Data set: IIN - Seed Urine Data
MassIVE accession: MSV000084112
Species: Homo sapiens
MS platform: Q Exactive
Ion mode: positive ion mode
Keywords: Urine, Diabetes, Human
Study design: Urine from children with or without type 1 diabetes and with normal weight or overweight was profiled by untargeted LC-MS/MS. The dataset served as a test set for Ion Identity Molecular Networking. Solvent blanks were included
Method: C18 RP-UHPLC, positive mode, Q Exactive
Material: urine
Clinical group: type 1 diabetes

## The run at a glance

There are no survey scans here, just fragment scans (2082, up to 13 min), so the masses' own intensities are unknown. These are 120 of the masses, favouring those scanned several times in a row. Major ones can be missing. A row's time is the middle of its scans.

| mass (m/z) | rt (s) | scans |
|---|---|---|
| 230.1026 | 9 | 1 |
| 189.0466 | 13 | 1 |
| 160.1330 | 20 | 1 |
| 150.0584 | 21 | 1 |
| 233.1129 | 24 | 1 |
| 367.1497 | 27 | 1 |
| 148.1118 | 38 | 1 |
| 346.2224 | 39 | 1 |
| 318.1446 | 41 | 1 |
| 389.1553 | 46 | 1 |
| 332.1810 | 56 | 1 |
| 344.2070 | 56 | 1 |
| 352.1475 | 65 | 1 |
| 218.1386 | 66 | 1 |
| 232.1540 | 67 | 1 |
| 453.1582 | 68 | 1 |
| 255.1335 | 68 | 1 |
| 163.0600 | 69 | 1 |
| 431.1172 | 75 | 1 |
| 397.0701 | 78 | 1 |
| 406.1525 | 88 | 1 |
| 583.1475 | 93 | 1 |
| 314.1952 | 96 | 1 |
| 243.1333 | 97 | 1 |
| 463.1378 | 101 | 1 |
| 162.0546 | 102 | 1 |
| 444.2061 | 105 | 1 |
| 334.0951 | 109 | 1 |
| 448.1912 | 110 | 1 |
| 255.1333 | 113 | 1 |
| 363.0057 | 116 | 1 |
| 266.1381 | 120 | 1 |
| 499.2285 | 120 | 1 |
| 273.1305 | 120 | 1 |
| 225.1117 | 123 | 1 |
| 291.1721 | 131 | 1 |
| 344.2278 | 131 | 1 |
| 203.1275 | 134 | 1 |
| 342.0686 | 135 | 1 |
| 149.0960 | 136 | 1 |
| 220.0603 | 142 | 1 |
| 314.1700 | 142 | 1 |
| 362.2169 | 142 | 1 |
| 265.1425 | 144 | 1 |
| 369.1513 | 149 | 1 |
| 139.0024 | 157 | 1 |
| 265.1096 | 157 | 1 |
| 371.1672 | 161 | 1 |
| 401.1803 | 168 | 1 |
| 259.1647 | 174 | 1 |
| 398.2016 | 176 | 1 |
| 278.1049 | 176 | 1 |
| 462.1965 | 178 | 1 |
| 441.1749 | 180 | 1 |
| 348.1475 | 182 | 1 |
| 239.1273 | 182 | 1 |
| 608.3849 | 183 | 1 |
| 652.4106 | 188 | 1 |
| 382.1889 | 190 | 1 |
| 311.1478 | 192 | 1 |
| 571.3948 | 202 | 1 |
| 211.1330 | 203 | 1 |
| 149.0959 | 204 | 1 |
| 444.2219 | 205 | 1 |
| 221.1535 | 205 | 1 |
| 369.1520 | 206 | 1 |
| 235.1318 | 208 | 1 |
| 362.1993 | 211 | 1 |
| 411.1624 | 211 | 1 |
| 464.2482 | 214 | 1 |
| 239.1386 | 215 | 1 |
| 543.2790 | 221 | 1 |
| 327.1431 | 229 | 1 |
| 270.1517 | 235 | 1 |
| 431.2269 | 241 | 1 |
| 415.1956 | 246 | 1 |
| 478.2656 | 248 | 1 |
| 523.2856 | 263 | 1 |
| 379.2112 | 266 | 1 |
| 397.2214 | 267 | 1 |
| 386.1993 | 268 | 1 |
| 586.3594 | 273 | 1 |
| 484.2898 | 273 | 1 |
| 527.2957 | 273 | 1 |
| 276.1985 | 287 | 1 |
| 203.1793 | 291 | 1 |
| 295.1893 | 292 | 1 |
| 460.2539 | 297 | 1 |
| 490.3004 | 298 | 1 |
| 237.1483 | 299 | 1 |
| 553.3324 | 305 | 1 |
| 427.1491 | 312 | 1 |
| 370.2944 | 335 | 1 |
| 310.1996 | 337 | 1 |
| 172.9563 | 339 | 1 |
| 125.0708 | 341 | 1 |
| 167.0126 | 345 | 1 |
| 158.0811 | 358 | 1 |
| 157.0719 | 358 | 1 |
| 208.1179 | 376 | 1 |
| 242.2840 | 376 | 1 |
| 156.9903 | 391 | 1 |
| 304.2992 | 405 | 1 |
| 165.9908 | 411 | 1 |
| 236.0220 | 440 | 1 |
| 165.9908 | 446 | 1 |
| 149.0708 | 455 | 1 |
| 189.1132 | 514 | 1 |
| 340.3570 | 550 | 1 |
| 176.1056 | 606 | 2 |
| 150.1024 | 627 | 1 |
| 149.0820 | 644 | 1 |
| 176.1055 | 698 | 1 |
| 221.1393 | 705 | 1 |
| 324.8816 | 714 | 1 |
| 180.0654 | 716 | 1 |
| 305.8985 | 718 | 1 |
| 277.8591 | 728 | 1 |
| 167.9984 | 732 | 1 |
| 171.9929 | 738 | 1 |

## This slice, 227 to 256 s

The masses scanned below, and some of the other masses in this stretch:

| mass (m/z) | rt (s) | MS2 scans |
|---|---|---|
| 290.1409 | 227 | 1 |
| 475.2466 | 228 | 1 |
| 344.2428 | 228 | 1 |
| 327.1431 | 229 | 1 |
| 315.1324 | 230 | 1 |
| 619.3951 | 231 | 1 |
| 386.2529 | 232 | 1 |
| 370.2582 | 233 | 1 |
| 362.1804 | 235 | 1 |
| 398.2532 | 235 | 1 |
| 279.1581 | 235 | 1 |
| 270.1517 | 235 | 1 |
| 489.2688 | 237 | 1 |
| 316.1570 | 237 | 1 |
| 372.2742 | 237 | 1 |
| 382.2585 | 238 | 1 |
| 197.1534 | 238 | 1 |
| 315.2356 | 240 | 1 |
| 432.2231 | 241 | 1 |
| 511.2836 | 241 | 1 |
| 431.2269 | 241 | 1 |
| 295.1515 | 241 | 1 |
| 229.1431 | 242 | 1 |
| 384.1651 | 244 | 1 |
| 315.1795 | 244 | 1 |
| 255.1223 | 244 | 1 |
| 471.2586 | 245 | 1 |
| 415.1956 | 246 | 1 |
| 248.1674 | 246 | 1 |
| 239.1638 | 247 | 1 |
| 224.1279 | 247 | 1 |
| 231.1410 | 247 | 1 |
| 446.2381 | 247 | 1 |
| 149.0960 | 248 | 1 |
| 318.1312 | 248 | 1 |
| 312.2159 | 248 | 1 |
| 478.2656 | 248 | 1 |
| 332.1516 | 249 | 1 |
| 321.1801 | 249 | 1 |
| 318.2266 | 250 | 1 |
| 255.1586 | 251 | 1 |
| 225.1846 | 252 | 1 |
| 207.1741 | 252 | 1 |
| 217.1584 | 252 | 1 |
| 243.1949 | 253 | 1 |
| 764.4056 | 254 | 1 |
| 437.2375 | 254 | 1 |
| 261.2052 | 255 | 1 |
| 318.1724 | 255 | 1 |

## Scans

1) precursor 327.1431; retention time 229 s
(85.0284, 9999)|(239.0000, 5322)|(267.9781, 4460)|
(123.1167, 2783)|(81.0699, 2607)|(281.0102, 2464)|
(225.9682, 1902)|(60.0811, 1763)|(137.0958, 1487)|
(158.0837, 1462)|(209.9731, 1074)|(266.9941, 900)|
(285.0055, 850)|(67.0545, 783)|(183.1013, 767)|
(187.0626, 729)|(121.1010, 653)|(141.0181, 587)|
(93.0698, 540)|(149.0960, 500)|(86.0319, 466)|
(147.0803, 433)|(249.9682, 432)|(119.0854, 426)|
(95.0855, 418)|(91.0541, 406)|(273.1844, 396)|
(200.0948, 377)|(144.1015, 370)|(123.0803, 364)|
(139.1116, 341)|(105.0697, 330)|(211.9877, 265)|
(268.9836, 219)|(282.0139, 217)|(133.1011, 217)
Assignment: Best ion formula, uncertain: C16H23O7+.

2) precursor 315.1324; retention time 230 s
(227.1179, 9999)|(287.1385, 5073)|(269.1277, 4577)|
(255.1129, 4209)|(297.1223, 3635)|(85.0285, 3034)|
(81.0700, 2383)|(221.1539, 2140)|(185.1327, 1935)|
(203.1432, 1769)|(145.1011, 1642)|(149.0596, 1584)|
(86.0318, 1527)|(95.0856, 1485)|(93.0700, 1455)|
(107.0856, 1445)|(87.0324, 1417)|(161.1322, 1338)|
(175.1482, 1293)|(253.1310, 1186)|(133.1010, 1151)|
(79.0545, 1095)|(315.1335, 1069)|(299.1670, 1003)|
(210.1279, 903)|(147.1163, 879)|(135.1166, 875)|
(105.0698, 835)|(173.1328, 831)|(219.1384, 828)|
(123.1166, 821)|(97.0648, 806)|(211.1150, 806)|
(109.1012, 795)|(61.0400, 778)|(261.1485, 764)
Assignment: Mass differences fit H2O to 297.1223, CO to 287.1385, CH2O2 to 269.1277. Candidate ion formulas, none certain: C17H19N2O4+ 0.80. Top candidate: [M+H]+ of C17H18N2O4. If C17H19N2O4+: peaks explained: 297.1223 C17H17N2O3+, 287.1385 C16H19N2O3+, 269.1277 C16H17N2O2+, 255.1129 C15H15N2O2+, 227.1179 C14H15N2O+, 219.1384 C14H19O2+, 210.1279 C15H16N+, 203.1432 C14H19O+, 185.1327 C14H17+, 173.1328 C13H17+, 149.0596 C9H9O2+, 147.1163 C11H15+, 145.1011 C11H13+, 135.1166 C10H15+, 133.1010 C10H13+, 123.1166 C9H15+, 109.1012 C8H13+, 107.0856 C8H11+, 105.0698 C8H9+, 97.0648 C6H9O+, 95.0856 C7H11+, 93.0700 C7H9+, 85.0285 C4H5O2+, 81.0700 C6H9+, 79.0545 C6H7+. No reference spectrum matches.

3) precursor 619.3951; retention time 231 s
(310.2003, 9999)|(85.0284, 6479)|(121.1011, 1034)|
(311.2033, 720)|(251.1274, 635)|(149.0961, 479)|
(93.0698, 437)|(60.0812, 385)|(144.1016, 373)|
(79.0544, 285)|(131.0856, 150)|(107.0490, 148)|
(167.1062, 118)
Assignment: Ion formula C34H55N2O8+; adduct and structure open. Likely class: Fatty Acyls.
Annotated peaks:
- 85.0284 C4H5O2+
- 93.0698 C7H9+
- 121.1011 C9H13+
- 149.0961 C10H13O+
- 251.1274 C14H19O4+
- 310.2003 C17H28NO4+

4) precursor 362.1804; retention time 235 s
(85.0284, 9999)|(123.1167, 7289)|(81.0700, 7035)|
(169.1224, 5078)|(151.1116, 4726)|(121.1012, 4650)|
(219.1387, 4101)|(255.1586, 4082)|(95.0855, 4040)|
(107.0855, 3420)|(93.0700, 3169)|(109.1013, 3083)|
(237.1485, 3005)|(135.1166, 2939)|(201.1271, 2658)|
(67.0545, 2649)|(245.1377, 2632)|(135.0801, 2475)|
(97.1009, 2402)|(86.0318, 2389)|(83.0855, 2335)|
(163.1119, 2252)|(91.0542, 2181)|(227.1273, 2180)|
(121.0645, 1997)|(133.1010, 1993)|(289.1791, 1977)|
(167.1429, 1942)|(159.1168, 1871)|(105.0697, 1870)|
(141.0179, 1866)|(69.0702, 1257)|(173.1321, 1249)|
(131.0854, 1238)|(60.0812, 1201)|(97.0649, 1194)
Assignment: Ion C16H28NO8+, likely [M+NH4]+ of C16H24O8; structure open.
Annotated peaks:
- 67.0545 C5H7+
- 69.0702 C5H9+
- 81.0700 C6H9+
- 83.0855 C6H11+
- 85.0284 C4H5O2+
- 91.0542 C7H7+
- 93.0700 C7H9+
- 95.0855 C7H11+
- 97.0649 C6H9O+
- 97.1009 C7H13+
- 105.0697 C8H9+
- 107.0855 C8H11+
- 109.1013 C8H13+
- 121.0645 C8H9O+
- 121.1012 C9H13+
- 123.1167 C9H15+
- 131.0854 C10H11+
- 133.1010 C10H13+
- 135.0801 C9H11O+
- 135.1166 C10H15+
- 141.0179 C6H5O4+
- 151.1116 C10H15O+
- 159.1168 C12H15+
- 163.1119 C11H15O+ (loss of C5H13NO7)
- 167.1429 C11H19O+ (loss of C5H9NO7)
- 169.1224 C10H17O2+ (loss of C6H11NO6)
- 173.1321 C13H17+
- 201.1271 C14H17O+
- 219.1387 C14H19O2+
- 227.1273 C12H19O4+ (loss of C4H9NO4)
- 237.1485 C14H21O3+ (loss of C2H7NO5)
- 245.1377 C12H21O5+ (loss of C4H7NO3)
- 255.1586 C14H23O4+ (loss of C2H5NO4)

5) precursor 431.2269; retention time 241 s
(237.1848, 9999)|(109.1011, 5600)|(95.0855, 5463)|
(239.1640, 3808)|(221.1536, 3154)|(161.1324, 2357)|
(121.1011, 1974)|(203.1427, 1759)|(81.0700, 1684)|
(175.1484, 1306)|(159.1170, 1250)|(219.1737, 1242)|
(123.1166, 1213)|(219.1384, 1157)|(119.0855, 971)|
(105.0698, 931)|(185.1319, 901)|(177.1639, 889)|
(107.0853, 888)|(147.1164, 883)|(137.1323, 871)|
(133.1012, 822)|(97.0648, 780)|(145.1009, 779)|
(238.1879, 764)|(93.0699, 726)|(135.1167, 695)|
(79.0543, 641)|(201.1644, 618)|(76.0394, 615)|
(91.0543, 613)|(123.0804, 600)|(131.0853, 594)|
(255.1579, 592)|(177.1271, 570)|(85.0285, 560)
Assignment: Ion formula C21H35O9+; adduct and structure open.
Annotated peaks:
- 79.0543 C6H7+
- 81.0700 C6H9+
- 85.0285 C4H5O2+
- 91.0543 C7H7+
- 93.0699 C7H9+
- 95.0855 C7H11+
- 97.0648 C6H9O+
- 105.0698 C8H9+
- 107.0853 C8H11+
- 109.1011 C8H13+
- 119.0855 C9H11+
- 121.1011 C9H13+
- 123.0804 C8H11O+
- 123.1166 C9H15+
- 131.0853 C10H11+
- 133.1012 C10H13+
- 135.1167 C10H15+
- 137.1323 C10H17+
- 145.1009 C11H13+
- 147.1164 C11H15+
- 159.1170 C12H15+
- 161.1324 C12H17+
- 175.1484 C13H19+
- 177.1271 C12H17O+
- 177.1639 C13H21+
- 185.1319 C14H17+
- 201.1644 C15H21+
- 203.1427 C14H19O+
- 219.1384 C14H19O2+
- 219.1737 C15H23O+
- 221.1536 C14H21O2+
- 237.1848 C15H25O2+ (loss of C6H10O7)
- 239.1640 C14H23O3+ (loss of C7H12O6)
- 255.1579 C14H23O4+ (loss of C7H12O5)

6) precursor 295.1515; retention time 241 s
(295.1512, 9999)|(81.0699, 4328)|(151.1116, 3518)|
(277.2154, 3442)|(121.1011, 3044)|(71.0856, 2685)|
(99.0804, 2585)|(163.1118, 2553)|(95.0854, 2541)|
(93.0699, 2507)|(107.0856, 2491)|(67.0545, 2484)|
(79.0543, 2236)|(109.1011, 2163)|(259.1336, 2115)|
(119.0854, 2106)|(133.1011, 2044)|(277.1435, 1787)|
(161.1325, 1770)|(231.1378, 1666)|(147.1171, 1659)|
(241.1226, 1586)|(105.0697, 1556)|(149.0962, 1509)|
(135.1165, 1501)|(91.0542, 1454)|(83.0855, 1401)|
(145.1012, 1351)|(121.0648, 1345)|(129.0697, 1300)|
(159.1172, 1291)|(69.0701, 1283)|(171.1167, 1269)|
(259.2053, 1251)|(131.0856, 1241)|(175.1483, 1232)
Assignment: Ion formula C14H24NaO5+; adduct and structure open. Another ion of the same compound would help confirm this.
Annotated peaks:
- 67.0545 C5H7+
- 69.0701 C5H9+
- 71.0856 C5H11+
- 79.0543 C6H7+
- 81.0699 C6H9+
- 83.0855 C6H11+
- 91.0542 C7H7+
- 93.0699 C7H9+
- 95.0854 C7H11+
- 99.0804 C6H11O+ (loss of C8H13NaO4)
- 105.0697 C8H9+
- 107.0856 C8H11+ (loss of C6H13NaO5)
- 109.1011 C8H13+ (loss of C6H11NaO5)
- 119.0854 C9H11+
- 121.0648 C8H9O+
- 121.1011 C9H13+ (loss of C5H11NaO5)
- 129.0697 C10H9+
- 131.0856 C10H11+
- 133.1011 C10H13+
- 135.1165 C10H15+ (loss of C4H9NaO5)
- 145.1012 C11H13+
- 147.1171 C11H15+
- 149.0962 C10H13O+
- 151.1116 C10H15O+ (loss of C4H9NaO4)
- 159.1172 C12H15+
- 161.1325 C12H17+
- 163.1118 C11H15O+
- 171.1167 C13H15+
- 175.1483 C13H19+
- 295.1512 precursor

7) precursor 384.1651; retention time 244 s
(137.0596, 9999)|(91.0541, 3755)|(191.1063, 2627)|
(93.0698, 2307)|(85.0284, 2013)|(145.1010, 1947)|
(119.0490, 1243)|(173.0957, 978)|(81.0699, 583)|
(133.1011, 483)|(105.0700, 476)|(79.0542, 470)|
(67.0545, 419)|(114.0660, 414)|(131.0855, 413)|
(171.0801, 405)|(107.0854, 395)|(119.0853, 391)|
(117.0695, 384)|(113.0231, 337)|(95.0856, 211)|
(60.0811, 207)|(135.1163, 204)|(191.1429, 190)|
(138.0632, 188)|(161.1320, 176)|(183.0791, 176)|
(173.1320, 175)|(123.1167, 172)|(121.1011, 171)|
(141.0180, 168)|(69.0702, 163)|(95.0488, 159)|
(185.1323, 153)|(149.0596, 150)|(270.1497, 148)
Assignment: Ion C18H26NO8+, likely [M+NH4]+ of C18H22O8; structure open.
Annotated peaks:
- 67.0545 C5H7+
- 79.0542 C6H7+
- 81.0699 C6H9+
- 85.0284 C4H5O2+
- 91.0541 C7H7+
- 93.0698 C7H9+
- 105.0700 C8H9+
- 119.0490 C8H7O+
- 131.0855 C10H11+
- 133.1011 C10H13+
- 137.0596 C8H9O2+
- 145.1010 C11H13+
- 171.0801 C12H11O+
- 173.0957 C12H13O+
- 191.1063 C12H15O2+ (loss of C6H11NO6)

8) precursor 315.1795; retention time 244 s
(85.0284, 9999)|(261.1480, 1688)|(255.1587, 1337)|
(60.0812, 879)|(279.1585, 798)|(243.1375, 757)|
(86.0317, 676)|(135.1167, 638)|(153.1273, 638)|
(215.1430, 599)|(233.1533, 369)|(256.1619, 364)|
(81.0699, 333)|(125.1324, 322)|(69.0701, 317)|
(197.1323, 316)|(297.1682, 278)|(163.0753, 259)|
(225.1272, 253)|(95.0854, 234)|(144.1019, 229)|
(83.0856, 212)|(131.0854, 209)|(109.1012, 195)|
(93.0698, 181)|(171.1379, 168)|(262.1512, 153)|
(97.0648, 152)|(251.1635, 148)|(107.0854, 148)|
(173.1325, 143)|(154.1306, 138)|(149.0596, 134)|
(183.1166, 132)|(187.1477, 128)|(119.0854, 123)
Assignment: Best ion formula, uncertain: C16H27O6+. Another ion of the same compound would help confirm this.
Annotated peaks:
- 85.0284 C4H5O2+
- 135.1167 C10H15+ (loss of C6H12O6)
- 153.1273 C10H17O+ (loss of C6H10O5)
- 215.1430 C15H19O+
- 243.1375 C16H19O2+
- 255.1587 C14H23O4+ (loss of C2H4O2)
- 261.1480 C16H21O3+ (loss of 3 H2O)
- 279.1585 C16H23O4+ (loss of 2 H2O)

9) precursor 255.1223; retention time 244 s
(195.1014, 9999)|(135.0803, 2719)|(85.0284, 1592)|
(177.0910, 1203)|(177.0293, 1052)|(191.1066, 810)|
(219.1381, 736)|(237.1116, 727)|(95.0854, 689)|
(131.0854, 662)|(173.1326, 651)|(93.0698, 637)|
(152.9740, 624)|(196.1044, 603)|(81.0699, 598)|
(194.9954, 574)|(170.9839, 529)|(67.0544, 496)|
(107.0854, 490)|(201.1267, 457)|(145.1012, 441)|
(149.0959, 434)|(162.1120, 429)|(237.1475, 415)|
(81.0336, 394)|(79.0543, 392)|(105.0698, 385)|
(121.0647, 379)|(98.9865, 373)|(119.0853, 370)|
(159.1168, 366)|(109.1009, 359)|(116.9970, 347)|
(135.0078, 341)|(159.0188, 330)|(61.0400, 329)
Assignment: Ion C13H19O5+, likely [M+H]+ of C13H18O5; structure open.
Chance of each structure for C13H18O5 [M+H]+:
- 3,4-dimethyl-5-carboxyethyl-2-furanbutanoic acid, Cc1c(CCCC(=O)O)oc(CCC(=O)O)c1C 35%
- 4-methyl-5-carboxyethyl-2-furanpentanoic acid, Cc1cc(CCCCC(=O)O)oc1CCC(=O)O 10%
- none of these 55%
Annotated peaks:
- 67.0544 C5H7+ (loss of C8H12O5)
- 81.0699 C6H9+ (loss of C7H10O5)
- 85.0284 C4H5O2+ (loss of C9H14O3)
- 93.0698 C7H9+ (loss of C6H10O5)
- 95.0854 C7H11+ (loss of C6H8O5)
- 107.0854 C8H11+ (loss of C5H8O5)
- 131.0854 C10H11+ (loss of C3H8O5)
- 135.0803 C9H11O+ (loss of C4H8O4)
- 145.1012 C11H13+ (loss of C2H6O5)
- 149.0959 C10H13O+ (loss of C3H6O4)
- 177.0910 C11H13O2+ (loss of C2H6O3)
- 191.1066 C12H15O2+ (loss of CH2O2 + H2O)
- 195.1014 C11H15O3+ (loss of C2H4O2)
- 237.1116 C13H17O4+ (loss of H2O)

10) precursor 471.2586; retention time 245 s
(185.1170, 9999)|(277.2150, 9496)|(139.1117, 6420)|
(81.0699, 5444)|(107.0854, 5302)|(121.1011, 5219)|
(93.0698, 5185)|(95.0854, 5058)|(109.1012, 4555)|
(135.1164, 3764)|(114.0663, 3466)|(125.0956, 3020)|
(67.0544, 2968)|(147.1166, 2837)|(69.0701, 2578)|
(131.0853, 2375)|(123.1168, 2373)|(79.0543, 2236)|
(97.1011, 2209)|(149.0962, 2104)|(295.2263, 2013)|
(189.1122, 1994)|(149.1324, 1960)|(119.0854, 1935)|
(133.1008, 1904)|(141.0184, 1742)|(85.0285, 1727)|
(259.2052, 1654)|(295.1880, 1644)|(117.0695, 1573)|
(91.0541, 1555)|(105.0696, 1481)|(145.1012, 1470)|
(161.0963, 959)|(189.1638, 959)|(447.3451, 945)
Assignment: Ion formula C24H39O9+; adduct and structure open.
Annotated peaks:
- 67.0544 C5H7+
- 69.0701 C5H9+
- 79.0543 C6H7+
- 81.0699 C6H9+
- 85.0285 C4H5O2+
- 91.0541 C7H7+
- 93.0698 C7H9+
- 95.0854 C7H11+
- 97.1011 C7H13+
- 105.0696 C8H9+
- 107.0854 C8H11+
- 109.1012 C8H13+
- 117.0695 C9H9+
- 119.0854 C9H11+
- 121.1011 C9H13+
- 123.1168 C9H15+
- 125.0956 C8H13O+
- 131.0853 C10H11+
- 133.1008 C10H13+
- 135.1164 C10H15+
- 139.1117 C9H15O+
- 141.0184 C6H5O4+
- 145.1012 C11H13+
- 147.1166 C11H15+
- 149.0962 C10H13O+
- 149.1324 C11H17+
- 161.0963 C11H13O+
- 185.1170 C10H17O3+
- 189.1122 C9H17O4+
- 189.1638 C14H21+
- 259.2052 C18H27O+
- 277.2150 C18H29O2+ (loss of C6H10O7)
- 295.2263 C18H31O3+ (loss of C6H8O6)

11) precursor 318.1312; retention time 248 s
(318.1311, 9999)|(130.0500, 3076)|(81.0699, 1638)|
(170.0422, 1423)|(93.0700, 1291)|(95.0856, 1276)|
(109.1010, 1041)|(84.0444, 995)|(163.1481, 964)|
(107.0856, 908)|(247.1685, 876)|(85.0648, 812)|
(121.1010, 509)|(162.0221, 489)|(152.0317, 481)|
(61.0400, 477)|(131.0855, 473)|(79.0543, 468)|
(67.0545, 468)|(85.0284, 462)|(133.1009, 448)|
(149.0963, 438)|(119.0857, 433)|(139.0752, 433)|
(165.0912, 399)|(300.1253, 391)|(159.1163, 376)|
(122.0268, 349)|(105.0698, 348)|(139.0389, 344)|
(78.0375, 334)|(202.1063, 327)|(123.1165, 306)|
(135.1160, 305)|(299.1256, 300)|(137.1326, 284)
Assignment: Best ion formula, uncertain: C15H21NNaO5+.
Annotated peaks:
- 67.0545 C5H7+
- 79.0543 C6H7+
- 81.0699 C6H9+
- 84.0444 C4H6NO+
- 85.0284 C4H5O2+
- 85.0648 C5H9O+
- 93.0700 C7H9+
- 95.0856 C7H11+
- 105.0698 C8H9+
- 107.0856 C8H11+
- 109.1010 C8H13+
- 119.0857 C9H11+ (loss of C6H10NNaO5)
- 121.1010 C9H13+ (loss of C6H8NNaO5)
- 123.1165 C9H15+ (loss of C6H6NNaO5)
- 130.0500 C5H8NO3+ (loss of C10H13NaO2)
- 131.0855 C10H11+ (loss of C5H10NNaO5)
- 133.1009 C10H13+ (loss of C5H8NNaO5)
- 135.1160 C10H15+ (loss of C5H6NNaO5)
- 137.1326 C10H17+ (loss of C5H4NNaO5)
- 139.0389 C7H7O3+ (loss of C8H14NNaO2)
- 139.0752 C8H11O2+ (loss of C7H10NNaO3)
- 149.0963 C10H13O+ (loss of C5H8NNaO4)
- 152.0317 C5H7NNaO3+ (loss of C10H14O2)
- 159.1163 C12H15+ (loss of C3H6NNaO5)
- 163.1481 C12H19+ (loss of C3H2NNaO5)
- 165.0912 C10H13O2+ (loss of C5H8NNaO3)
- 170.0422 C5H9NNaO4+ (loss of C10H12O)
- 202.1063 C9H16NO4+ (loss of C6H5NaO)
- 318.1311 precursor

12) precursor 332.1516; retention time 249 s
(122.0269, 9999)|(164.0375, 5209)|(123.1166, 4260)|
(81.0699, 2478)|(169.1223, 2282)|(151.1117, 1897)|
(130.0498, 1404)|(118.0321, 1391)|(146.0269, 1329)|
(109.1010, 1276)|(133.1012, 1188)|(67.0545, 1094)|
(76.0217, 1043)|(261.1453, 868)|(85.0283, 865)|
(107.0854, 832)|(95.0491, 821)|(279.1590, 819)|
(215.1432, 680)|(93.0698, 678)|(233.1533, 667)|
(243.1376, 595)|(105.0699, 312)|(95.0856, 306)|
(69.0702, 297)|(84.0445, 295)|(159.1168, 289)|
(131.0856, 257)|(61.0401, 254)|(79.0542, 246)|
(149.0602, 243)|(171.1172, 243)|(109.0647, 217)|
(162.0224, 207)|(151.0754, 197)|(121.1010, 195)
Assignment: Ion C15H26NO5S+, likely [M+H]+ of C15H25NO5S; structure open.
Annotated peaks:
- 67.0545 C5H7+
- 76.0217 C2H6NS+
- 81.0699 C6H9+
- 85.0283 C4H5O2+
- 93.0698 C7H9+
- 95.0491 C6H7O+
- 107.0854 C8H11+
- 109.1010 C8H13+
- 118.0321 C4H8NOS+
- 122.0269 C3H8NO2S+
- 123.1166 C9H15+
- 130.0498 C5H8NO3+
- 133.1012 C10H13+ (loss of C5H13NO5S)
- 146.0269 C5H8NO2S+ (loss of C10H18O3)
- 151.1117 C10H15O+ (loss of C5H11NO4S)
- 164.0375 C5H10NO3S+ (loss of C10H16O2)
- 169.1223 C10H17O2+ (loss of C5H9NO3S)
- 233.1533 C15H21O2+

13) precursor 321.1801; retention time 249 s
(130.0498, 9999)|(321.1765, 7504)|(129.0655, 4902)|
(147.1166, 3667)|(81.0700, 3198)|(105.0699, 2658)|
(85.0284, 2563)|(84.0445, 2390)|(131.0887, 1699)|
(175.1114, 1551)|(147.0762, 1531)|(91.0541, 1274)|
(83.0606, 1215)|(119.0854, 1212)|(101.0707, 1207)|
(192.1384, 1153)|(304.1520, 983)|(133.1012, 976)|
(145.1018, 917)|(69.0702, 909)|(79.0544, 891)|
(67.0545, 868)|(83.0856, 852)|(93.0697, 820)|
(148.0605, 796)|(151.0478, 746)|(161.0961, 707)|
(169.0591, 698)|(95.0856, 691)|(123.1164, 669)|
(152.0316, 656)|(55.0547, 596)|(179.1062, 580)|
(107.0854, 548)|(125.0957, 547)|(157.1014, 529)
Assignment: Level 3: related to FA 10:3 amide of glutamine, with +C2H2 (+26.0157 Da). Ion C17H25N2O4+, neutral C17H24N2O4. The formula is firmer than the structure.
Annotated peaks:
- 55.0547 C4H7+
- 67.0545 C5H7+
- 79.0544 C6H7+
- 81.0700 C6H9+
- 83.0606 C4H7N2+
- 84.0445 C4H6NO+
- 91.0541 C7H7+
- 93.0697 C7H9+
- 95.0856 C7H11+
- 101.0707 C4H9N2O+
- 105.0699 C8H9+
- 107.0854 C8H11+
- 119.0854 C9H11+
- 129.0655 C5H9N2O2+ (loss of C12H16O2)
- 130.0498 C5H8NO3+ (loss of C12H17NO)
- 133.1012 C10H13+ (loss of C7H12N2O4)
- 145.1018 C11H13+ (loss of C6H12N2O4)
- 147.0762 C5H11N2O3+ (loss of C12H14O)
- 147.1166 C11H15+ (loss of C6H10N2O4)
- 157.1014 C12H13+ (loss of C5H12N2O4)
- 161.0961 C11H13O+ (loss of C6H12N2O3)
- 175.1114 C12H15O+ (loss of C5H10N2O3)
- 192.1384 C12H18NO+ (loss of C5H7NO3)

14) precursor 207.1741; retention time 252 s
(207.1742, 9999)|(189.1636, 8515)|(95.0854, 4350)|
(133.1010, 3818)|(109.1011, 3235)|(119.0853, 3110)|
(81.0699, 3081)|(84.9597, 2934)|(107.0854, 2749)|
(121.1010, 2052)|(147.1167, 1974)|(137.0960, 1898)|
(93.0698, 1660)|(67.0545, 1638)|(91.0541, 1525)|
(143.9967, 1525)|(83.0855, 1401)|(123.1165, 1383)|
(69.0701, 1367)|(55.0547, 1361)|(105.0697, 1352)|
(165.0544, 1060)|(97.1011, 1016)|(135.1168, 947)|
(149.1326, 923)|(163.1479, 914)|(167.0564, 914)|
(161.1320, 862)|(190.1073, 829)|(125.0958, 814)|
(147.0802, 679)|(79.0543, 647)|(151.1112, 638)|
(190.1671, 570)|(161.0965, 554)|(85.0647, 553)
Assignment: Ion formula C14H23O+; adduct and structure open.
Annotated peaks:
- 55.0547 C4H7+ (loss of C10H16O)
- 67.0545 C5H7+ (loss of C9H16O)
- 69.0701 C5H9+ (loss of C9H14O)
- 79.0543 C6H7+ (loss of C8H16O)
- 81.0699 C6H9+ (loss of C8H14O)
- 83.0855 C6H11+ (loss of C8H12O)
- 85.0647 C5H9O+ (loss of C9H14)
- 91.0541 C7H7+ (loss of C7H16O)
- 93.0698 C7H9+ (loss of C7H14O)
- 95.0854 C7H11+ (loss of C7H12O)
- 97.1011 C7H13+ (loss of C7H10O)
- 105.0697 C8H9+ (loss of C6H14O)
- 107.0854 C8H11+ (loss of C6H12O)
- 109.1011 C8H13+ (loss of C6H10O)
- 119.0853 C9H11+ (loss of C5H12O)
- 121.1010 C9H13+ (loss of C5H10O)
- 123.1165 C9H15+ (loss of C5H8O)
- 125.0958 C8H13O+ (loss of C6H10)
- 133.1010 C10H13+ (loss of C4H10O)
- 135.1168 C10H15+ (loss of C4H8O)
- 137.0960 C9H13O+ (loss of C5H10)
- 147.1167 C11H15+ (loss of C3H8O)
- 149.1326 C11H17+ (loss of C3H6O)
- 151.1112 C10H15O+ (loss of C4H8)
- 161.1320 C12H17+ (loss of C2H6O)
- 163.1479 C12H19+ (loss of C2H4O)
- 189.1636 C14H21+ (loss of H2O)
- 207.1742 precursor

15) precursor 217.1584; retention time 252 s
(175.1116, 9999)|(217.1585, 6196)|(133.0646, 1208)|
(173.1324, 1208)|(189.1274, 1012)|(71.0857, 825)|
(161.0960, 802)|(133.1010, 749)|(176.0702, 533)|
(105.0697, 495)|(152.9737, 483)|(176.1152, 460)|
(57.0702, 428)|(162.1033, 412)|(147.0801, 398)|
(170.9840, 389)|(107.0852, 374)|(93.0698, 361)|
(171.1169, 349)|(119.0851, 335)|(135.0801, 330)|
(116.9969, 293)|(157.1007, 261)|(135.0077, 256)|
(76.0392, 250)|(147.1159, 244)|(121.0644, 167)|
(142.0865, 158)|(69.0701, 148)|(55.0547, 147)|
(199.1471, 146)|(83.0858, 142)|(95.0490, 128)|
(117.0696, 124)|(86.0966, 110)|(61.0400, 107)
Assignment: Ion formula C15H21O+; adduct and structure open.
Annotated peaks:
- 57.0702 C4H9+ (loss of C11H12O)
- 71.0857 C5H11+ (loss of C10H10O)
- 105.0697 C8H9+ (loss of C7H12O)
- 133.0646 C9H9O+ (loss of C6H12)
- 133.1010 C10H13+ (loss of C5H8O)
- 161.0960 C11H13O+ (loss of C4H8)
- 173.1324 C13H17+ (loss of C2H4O)
- 175.1116 C12H15O+ (loss of C3H6)
- 189.1274 C13H17O+ (loss of C2H4)
- 217.1585 precursor

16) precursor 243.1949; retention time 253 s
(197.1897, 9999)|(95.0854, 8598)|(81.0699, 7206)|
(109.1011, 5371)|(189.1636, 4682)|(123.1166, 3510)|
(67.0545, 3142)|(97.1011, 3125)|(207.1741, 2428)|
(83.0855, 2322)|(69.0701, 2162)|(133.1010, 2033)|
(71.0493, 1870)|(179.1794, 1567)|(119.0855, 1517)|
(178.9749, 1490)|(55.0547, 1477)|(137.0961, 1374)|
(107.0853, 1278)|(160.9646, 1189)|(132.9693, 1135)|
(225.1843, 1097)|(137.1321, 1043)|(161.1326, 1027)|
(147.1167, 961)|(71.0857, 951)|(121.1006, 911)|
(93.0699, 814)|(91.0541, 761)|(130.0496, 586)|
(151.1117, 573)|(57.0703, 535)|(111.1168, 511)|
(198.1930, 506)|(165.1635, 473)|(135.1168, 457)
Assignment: Ion C14H27O3+, likely [M+H]+ of C14H26O3; structure open.
Chance of each structure for C14H26O3 [M+H]+:
- 13-keto myristic acid, CC(=O)CCCCCCCCCCCC(=O)O 12%
- none of these 88%
Annotated peaks:
- 55.0547 C4H7+ (loss of C10H20O3)
- 57.0703 C4H9+ (loss of C10H18O3)
- 67.0545 C5H7+ (loss of C9H20O3)
- 69.0701 C5H9+ (loss of C9H18O3)
- 71.0493 C4H7O+ (loss of C10H20O2)
- 71.0857 C5H11+ (loss of C9H16O3)
- 81.0699 C6H9+ (loss of C8H18O3)
- 83.0855 C6H11+ (loss of C8H16O3)
- 91.0541 C7H7+
- 93.0699 C7H9+
- 95.0854 C7H11+ (loss of C7H16O3)
- 97.1011 C7H13+ (loss of C7H14O3)
- 107.0853 C8H11+
- 109.1011 C8H13+ (loss of C6H14O3)
- 111.1168 C8H15+ (loss of C6H12O3)
- 119.0855 C9H11+
- 121.1006 C9H13+
- 123.1166 C9H15+ (loss of C5H12O3)
- 133.1010 C10H13+
- 137.1321 C10H17+ (loss of C4H10O3)
- 147.1167 C11H15+
- 161.1326 C12H17+
- 165.1635 C12H21+ (loss of C2H6O3)
- 179.1794 C13H23+ (loss of CH2O2 + H2O)
- 189.1636 C14H21+ (loss of 3 H2O)
- 197.1897 C13H25O+ (loss of CH2O2)
- 207.1741 C14H23O+ (loss of 2 H2O)
- 225.1843 C14H25O2+ (loss of H2O)

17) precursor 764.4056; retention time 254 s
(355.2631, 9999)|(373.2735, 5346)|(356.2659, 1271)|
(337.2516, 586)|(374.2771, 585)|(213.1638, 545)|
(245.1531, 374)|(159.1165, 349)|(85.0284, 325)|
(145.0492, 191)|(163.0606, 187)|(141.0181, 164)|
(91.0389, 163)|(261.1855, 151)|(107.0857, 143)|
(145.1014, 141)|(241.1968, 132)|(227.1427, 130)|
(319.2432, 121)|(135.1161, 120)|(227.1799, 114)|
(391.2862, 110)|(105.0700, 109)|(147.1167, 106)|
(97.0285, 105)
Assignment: Ion C36H62NO16+, likely [M+NH4]+ of C36H58O16; structure open. Likely class: Steroids and steroid derivatives.
Chance of each structure for C36H58O16 [M+NH4]+:
- CC(CCC(=O)O)C1CCC2C3C(O)CC4CC(OC5OC(C(=O)O)C(O)C(OC6OC(CO)C(O)C(O)C6O)C5O)CCC4(C)C3CC(O)C12C (in silico) 6%
- CC(CCC(=O)O)C1CCC2C3C(O)CC4CC(OC5OC(C(=O)O)C(OC6OC(CO)C(O)C(O)C6O)C(O)C5O)CCC4(C)C3CC(O)C12C (in silico) 5%
- none of these 89%
Annotated peaks:
- 213.1638 C16H21+
- 337.2516 C24H33O+
- 355.2631 C24H35O2+
- 373.2735 C24H37O3+

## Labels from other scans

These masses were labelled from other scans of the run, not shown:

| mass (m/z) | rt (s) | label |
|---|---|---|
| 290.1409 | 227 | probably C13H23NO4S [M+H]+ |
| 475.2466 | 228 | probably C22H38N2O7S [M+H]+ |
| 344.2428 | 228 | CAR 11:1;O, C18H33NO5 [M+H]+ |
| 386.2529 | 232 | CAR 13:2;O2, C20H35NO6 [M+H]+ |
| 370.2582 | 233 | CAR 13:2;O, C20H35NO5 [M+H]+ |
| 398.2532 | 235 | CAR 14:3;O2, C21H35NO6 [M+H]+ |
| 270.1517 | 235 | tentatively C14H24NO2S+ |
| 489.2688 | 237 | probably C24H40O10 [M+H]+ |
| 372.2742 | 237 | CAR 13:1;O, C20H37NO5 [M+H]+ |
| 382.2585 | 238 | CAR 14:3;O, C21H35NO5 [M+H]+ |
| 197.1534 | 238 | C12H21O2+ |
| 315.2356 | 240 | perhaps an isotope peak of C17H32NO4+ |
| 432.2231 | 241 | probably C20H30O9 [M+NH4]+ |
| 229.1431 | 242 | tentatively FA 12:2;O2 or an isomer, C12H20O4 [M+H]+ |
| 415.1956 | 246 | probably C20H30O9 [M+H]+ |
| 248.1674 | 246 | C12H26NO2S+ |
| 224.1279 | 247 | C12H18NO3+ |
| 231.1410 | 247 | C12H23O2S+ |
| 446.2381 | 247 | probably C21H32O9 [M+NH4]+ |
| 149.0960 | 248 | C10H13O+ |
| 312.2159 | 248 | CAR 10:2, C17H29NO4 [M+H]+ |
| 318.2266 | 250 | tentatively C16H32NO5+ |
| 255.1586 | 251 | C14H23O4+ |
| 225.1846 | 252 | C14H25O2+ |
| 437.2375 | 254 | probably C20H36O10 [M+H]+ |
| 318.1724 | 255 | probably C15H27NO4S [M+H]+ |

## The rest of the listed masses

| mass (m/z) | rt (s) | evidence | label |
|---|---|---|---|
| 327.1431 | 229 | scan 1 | tentatively C16H23O7+ |
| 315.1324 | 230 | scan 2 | no label |
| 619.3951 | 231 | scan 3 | C34H55N2O8+ |
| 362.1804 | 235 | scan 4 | probably C16H24O8 [M+NH4]+ |
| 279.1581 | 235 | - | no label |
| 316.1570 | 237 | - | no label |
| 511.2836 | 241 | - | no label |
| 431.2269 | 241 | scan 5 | C21H35O9+ |
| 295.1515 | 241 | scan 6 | probably C14H24NaO5+ |
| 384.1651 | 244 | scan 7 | probably C18H22O8 [M+NH4]+ |
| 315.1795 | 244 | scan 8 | tentatively C16H27O6+ |
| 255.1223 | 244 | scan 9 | probably C13H18O5 [M+H]+ |
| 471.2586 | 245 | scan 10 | C24H39O9+ |
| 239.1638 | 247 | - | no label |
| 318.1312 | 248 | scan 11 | tentatively C15H21NNaO5+ |
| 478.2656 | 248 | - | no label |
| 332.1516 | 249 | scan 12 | probably C15H25NO5S [M+H]+ |
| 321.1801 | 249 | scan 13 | C17H25N2O4+ |
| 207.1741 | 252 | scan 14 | C14H23O+ |
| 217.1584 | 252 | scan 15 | C15H21O+ |
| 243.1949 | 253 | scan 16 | probably C14H26O3 [M+H]+ |
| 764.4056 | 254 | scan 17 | probably C36H58O16 [M+NH4]+ |
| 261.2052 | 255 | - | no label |